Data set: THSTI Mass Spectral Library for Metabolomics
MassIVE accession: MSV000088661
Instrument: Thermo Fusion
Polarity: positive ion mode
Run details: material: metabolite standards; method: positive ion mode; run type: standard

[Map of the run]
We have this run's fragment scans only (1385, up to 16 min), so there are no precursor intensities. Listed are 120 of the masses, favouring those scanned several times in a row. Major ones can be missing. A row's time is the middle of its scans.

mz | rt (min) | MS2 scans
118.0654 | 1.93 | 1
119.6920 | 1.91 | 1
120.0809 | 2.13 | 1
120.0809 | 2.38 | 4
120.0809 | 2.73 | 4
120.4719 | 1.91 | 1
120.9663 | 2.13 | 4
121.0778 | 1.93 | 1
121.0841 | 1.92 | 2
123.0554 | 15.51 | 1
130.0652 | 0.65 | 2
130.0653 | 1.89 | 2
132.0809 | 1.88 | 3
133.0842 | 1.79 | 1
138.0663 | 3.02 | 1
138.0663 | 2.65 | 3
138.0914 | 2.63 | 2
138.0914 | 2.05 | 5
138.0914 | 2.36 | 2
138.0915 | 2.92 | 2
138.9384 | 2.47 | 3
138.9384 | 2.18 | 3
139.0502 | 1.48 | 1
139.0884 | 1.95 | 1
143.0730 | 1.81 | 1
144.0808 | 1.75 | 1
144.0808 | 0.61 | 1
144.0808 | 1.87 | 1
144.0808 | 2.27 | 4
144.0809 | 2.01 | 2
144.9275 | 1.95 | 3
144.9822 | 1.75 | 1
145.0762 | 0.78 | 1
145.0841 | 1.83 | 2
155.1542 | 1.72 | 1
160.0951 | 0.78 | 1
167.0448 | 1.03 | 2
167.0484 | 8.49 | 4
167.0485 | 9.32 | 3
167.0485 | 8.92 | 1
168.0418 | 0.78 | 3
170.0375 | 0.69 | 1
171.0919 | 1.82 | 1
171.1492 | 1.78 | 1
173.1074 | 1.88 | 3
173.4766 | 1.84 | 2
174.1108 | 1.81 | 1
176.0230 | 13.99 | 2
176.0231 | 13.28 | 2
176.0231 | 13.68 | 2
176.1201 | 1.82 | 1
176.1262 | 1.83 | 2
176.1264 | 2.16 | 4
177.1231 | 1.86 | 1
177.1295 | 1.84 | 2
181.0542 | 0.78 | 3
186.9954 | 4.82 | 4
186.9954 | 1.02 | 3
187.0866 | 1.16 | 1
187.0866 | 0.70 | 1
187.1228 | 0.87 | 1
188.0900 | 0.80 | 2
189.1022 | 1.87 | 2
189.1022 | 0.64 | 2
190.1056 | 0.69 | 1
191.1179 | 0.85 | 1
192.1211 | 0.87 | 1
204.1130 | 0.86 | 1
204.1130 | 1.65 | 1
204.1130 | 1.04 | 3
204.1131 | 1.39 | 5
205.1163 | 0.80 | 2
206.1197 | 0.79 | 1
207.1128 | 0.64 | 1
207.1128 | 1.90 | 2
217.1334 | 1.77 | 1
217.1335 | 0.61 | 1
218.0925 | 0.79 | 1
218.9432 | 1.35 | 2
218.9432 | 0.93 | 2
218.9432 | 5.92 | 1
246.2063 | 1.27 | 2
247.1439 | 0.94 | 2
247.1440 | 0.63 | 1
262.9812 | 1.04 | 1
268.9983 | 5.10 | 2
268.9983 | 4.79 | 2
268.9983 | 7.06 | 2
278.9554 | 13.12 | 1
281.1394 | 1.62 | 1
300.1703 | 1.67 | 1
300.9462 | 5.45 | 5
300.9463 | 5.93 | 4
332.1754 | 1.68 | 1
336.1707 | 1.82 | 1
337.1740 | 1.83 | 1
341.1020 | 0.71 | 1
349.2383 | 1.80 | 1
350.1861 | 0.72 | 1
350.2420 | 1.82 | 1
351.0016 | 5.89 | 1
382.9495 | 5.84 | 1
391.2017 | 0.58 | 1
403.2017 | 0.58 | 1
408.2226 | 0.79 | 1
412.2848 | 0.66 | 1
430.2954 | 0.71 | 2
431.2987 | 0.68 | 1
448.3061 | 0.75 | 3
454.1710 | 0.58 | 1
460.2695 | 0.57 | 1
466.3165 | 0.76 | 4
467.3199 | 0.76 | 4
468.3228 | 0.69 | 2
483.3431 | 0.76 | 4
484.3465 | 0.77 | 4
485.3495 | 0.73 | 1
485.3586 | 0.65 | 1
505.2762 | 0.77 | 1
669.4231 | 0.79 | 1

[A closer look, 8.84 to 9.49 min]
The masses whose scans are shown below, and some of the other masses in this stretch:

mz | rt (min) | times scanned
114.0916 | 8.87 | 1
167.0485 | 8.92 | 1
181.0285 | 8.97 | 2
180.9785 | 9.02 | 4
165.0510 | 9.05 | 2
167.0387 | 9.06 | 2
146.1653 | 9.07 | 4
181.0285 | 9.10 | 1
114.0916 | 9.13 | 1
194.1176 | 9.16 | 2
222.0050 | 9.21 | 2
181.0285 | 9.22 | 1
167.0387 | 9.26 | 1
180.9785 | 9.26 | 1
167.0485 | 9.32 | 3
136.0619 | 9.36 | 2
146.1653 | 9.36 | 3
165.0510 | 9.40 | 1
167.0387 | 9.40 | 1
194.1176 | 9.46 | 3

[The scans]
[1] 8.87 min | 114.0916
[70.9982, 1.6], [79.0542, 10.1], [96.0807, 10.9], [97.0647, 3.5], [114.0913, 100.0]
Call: Losses from the precursor: NH3 to 97.0647, H2O to 96.0807, H2O + NH3 to 79.0542. Peaks explained: 97.0647 C6H9O+, 96.0807 C6H10N+, 79.0542 C6H7+. Likely formula C6H11NO ([M+H]+, ion C6H12NO+). (p = 0.90).
Possible structures for C6H11NO [M+H]+ (probability): Caprolactam, OC1=NCCCCC1, p=34%; Cyclohexanone oxime, ON=C1CCCCC1, p=13%; 4-aminobicyclo[3.1.0]hexan-2-ol, NC1CC(O)C2CC12, p=5%; not listed, p=48%

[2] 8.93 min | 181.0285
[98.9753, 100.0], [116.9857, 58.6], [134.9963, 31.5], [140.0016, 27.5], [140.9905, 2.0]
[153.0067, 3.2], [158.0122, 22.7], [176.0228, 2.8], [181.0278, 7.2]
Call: Likely calcium adduct ion: CaC6H9N2O2+. (p = 0.89)

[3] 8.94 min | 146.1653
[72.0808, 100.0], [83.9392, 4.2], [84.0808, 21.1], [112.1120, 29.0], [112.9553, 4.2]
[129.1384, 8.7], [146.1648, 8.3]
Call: Fragment formulas: 129.1384 C7H17N2+, 72.0808 C4H10N+. C7H19N3, seen as [M+H]+; assigned to spermidine, NCCCCNCCCN. (p = 0.95).
Possible structures for C7H19N3 [M+H]+ (probability): spermidine, NCCCCNCCCN, p=95%; not listed, p=5%

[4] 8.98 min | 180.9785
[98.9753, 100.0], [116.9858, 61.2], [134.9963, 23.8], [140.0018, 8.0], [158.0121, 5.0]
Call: Reads as inorganic or metal-containing ion. (p = 0.80)

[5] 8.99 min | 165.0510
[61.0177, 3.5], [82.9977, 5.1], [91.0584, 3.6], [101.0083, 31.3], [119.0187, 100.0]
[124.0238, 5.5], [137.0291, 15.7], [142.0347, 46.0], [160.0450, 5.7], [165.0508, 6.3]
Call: Likely magnesium adduct ion: MgC6H9N2O2+. (p = 0.76)

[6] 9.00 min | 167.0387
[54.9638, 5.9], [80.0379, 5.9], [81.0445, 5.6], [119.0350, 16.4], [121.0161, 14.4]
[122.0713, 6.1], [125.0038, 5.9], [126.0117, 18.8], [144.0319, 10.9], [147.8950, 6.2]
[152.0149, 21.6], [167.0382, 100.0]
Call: Composition C6H7N4S+; not identified further. (p = 1.00)

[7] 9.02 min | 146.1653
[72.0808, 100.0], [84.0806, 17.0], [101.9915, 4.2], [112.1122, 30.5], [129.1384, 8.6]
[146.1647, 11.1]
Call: C7H19N3, seen as [M+H]+; assigned to spermidine, NCCCCNCCCN. (p = 0.96).
Possible structures for C7H19N3 [M+H]+ (probability): spermidine, NCCCCNCCCN, p=96%; not listed, p=4%

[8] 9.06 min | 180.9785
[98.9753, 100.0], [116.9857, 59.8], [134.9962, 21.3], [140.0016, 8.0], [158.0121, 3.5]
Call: Reads as inorganic or metal-containing ion. (p = 0.80)

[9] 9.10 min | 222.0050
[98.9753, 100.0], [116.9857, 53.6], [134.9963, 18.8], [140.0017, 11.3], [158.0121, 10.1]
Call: Likely calcium adduct ion: CaC6H9NO4Na+. (p = 0.94)

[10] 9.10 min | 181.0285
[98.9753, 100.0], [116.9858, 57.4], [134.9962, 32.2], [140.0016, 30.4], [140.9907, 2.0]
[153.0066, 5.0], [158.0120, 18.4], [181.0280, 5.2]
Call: Likely calcium adduct ion: CaC6H9N2O2+. (p = 0.89)

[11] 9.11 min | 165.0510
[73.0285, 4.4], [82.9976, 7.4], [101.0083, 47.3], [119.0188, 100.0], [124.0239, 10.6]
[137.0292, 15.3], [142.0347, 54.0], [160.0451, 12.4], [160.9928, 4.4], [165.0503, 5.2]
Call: Likely magnesium adduct ion: MgC6H9N2O2+. (p = 0.76)

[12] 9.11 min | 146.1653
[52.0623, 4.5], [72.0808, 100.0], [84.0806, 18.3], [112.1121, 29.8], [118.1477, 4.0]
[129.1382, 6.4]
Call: Assigned product ions: 129.1382 C7H17N2+, 72.0808 C4H10N+. C7H19N3, seen as [M+H]+; assigned to spermidine, NCCCCNCCCN. (p = 0.95).
Possible structures for C7H19N3 [M+H]+ (probability): spermidine, NCCCCNCCCN, p=95%; not listed, p=5%

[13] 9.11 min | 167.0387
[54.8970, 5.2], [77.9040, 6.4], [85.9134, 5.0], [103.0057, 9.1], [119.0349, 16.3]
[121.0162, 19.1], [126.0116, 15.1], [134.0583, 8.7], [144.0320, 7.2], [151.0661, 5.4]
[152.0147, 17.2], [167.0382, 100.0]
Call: Losses from the precursor: CH4S to 119.0349. Peaks explained: 126.0116 C4H4N3S+, 119.0349 C5H3N4+. Composition C6H7N4S+; not identified further.

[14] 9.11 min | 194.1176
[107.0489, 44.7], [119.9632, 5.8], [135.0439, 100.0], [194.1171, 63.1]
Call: Fragments: 135.0439 C8H7O2+, 107.0489 C7H7O+. Composition C11H16NO2+; not identified further. (p = 0.99)

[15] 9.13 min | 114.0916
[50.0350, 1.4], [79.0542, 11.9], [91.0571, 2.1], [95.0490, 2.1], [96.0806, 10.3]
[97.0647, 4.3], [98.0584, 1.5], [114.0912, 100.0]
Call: Assigned ions: 97.0647 C6H9O+, 96.0806 C6H10N+, 79.0542 C6H7+. Composition C6H12NO+; not identified further. (p = 1.00)

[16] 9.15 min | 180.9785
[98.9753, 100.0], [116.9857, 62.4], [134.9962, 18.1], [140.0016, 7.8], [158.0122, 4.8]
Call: Reads as inorganic or metal-containing ion. (p = 0.80)

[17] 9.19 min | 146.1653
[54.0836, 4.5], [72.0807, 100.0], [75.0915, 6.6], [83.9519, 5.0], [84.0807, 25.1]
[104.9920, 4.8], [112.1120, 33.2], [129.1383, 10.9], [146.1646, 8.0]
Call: Losses: H3N (ammonia) to 129.1383. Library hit: spermidine; C7H19N3; [M+H]+; NCCCCNCCCN.

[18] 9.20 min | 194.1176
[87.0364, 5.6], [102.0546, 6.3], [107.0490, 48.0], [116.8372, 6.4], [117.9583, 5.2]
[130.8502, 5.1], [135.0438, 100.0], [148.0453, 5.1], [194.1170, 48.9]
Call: Composition C11H16NO2+; not identified further. (p = 0.99)

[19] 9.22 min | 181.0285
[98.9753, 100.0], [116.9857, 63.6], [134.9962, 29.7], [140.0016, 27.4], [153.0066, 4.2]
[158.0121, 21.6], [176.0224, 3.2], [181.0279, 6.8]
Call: Likely calcium adduct ion: CaC6H9N2O2+. (p = 0.89)

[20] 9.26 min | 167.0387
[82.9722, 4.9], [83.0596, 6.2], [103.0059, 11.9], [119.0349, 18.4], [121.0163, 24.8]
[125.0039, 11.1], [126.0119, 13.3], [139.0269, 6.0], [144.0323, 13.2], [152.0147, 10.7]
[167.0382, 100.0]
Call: Losses from the precursor: CH4S to 119.0349. Peaks explained: 126.0119 C4H4N3S+, 119.0349 C5H3N4+. Composition C6H7N4S+; not identified further.

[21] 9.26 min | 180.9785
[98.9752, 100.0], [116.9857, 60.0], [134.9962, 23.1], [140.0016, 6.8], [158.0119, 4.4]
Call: Reads as inorganic or metal-containing ion. (p = 0.80)

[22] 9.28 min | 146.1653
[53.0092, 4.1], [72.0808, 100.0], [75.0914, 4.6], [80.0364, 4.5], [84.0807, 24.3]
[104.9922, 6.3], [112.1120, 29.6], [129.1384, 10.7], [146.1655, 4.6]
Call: Neutral losses: H3N (ammonia) to 129.1384. Putatively spermidine (C7H19N3, [M+H]+): NCCCCNCCCN

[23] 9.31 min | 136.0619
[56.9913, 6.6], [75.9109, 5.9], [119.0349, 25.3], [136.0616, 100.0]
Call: Composition C5H6N5+; not identified further. (p = 1.00)

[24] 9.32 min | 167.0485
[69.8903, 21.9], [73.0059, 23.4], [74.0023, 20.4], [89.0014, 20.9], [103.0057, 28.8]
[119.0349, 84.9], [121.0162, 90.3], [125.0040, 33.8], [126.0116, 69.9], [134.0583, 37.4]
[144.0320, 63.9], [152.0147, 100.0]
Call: Losses from the precursor: C6H6 to 89.0014.

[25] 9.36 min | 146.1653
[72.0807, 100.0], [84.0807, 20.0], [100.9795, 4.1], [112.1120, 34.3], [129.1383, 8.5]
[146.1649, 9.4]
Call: Fragments: 129.1383 C7H17N2+, 72.0807 C4H10N+. C7H19N3, seen as [M+H]+; assigned to spermidine, NCCCCNCCCN. (p = 0.96).
Possible structures for C7H19N3 [M+H]+ (probability): spermidine, NCCCCNCCCN, p=96%; not listed, p=4%

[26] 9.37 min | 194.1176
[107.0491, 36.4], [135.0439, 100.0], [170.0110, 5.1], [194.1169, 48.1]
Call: Fragment formulas: 135.0439 C8H7O2+, 107.0491 C7H7O+. Composition C11H16NO2+; not identified further. (p = 0.99)

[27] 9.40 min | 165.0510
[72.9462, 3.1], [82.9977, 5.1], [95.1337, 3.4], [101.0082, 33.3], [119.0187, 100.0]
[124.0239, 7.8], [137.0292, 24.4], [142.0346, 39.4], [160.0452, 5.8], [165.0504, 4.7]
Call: Likely magnesium adduct ion: MgC6H9N2O2+. (p = 0.76)

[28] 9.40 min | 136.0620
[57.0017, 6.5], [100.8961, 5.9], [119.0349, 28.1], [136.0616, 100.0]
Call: Composition C5H6N5+; not identified further. (p = 1.00)

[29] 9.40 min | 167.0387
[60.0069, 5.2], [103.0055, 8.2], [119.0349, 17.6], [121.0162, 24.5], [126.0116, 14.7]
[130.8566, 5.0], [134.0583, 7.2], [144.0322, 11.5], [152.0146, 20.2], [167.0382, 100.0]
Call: Losses from the precursor: CH4S to 119.0349. Fragments: 126.0116 C4H4N3S+, 119.0349 C5H3N4+. Composition C6H7N4S+; not identified further. (p = 1.00)

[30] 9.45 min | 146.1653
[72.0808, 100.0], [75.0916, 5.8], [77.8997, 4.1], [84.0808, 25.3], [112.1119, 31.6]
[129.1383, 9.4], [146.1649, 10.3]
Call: Fragments: 129.1383 C7H17N2+, 75.0916 C3H11N2+, 72.0808 C4H10N+. C7H19N3, seen as [M+H]+. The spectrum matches spermidine, NCCCCNCCCN (MSI level 2).

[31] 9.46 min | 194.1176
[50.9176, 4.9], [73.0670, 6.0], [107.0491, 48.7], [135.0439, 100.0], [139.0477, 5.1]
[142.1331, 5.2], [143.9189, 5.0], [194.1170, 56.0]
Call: Assigned ions: 135.0439 C8H7O2+, 107.0491 C7H7O+. Composition C11H16NO2+; not identified further. (p = 0.99)

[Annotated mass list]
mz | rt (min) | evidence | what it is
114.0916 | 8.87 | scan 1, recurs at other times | probably C6H11NO [M+H]+ (perhaps background, or a peak's tail)
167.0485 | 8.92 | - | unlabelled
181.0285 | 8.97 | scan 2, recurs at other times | probably a calcium adduct ion (perhaps background, or a peak's tail)
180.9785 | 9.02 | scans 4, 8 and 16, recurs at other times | probably an inorganic or metal-containing ion (perhaps background, or a peak's tail)
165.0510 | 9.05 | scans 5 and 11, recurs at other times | probably a magnesium adduct ion (perhaps background, or a peak's tail)
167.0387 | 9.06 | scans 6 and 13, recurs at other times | C6H7N4S+ (perhaps background, or a peak's tail)
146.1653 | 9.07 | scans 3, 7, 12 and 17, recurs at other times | spermidine, C7H19N3 [M+H]+ (perhaps background, or a peak's tail)
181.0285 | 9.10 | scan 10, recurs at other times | probably a calcium adduct ion (perhaps background, or a peak's tail)
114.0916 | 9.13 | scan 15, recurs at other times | C6H12NO+ (perhaps background, or a peak's tail)
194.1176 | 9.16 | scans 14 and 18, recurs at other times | C11H16NO2+ (perhaps background, or a peak's tail)
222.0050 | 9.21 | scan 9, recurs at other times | probably a calcium adduct ion (perhaps background, or a peak's tail)
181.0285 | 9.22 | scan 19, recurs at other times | probably a calcium adduct ion (perhaps background, or a peak's tail)
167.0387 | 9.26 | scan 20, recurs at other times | probably C6H7N4S+ (perhaps background, or a peak's tail)
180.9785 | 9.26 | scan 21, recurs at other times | probably an inorganic or metal-containing ion (perhaps background, or a peak's tail)
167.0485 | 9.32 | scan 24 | unlabelled
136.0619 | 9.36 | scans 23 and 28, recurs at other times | C5H6N5+ (perhaps background, or a peak's tail)
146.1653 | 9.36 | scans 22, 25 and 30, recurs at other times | putatively spermidine, C7H19N3 [M+H]+ (perhaps background, or a peak's tail)
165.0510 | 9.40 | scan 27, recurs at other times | probably a magnesium adduct ion (perhaps background, or a peak's tail)
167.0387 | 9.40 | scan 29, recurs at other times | C6H7N4S+ (perhaps background, or a peak's tail)
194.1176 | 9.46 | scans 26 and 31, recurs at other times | C11H16NO2+ (perhaps background, or a peak's tail)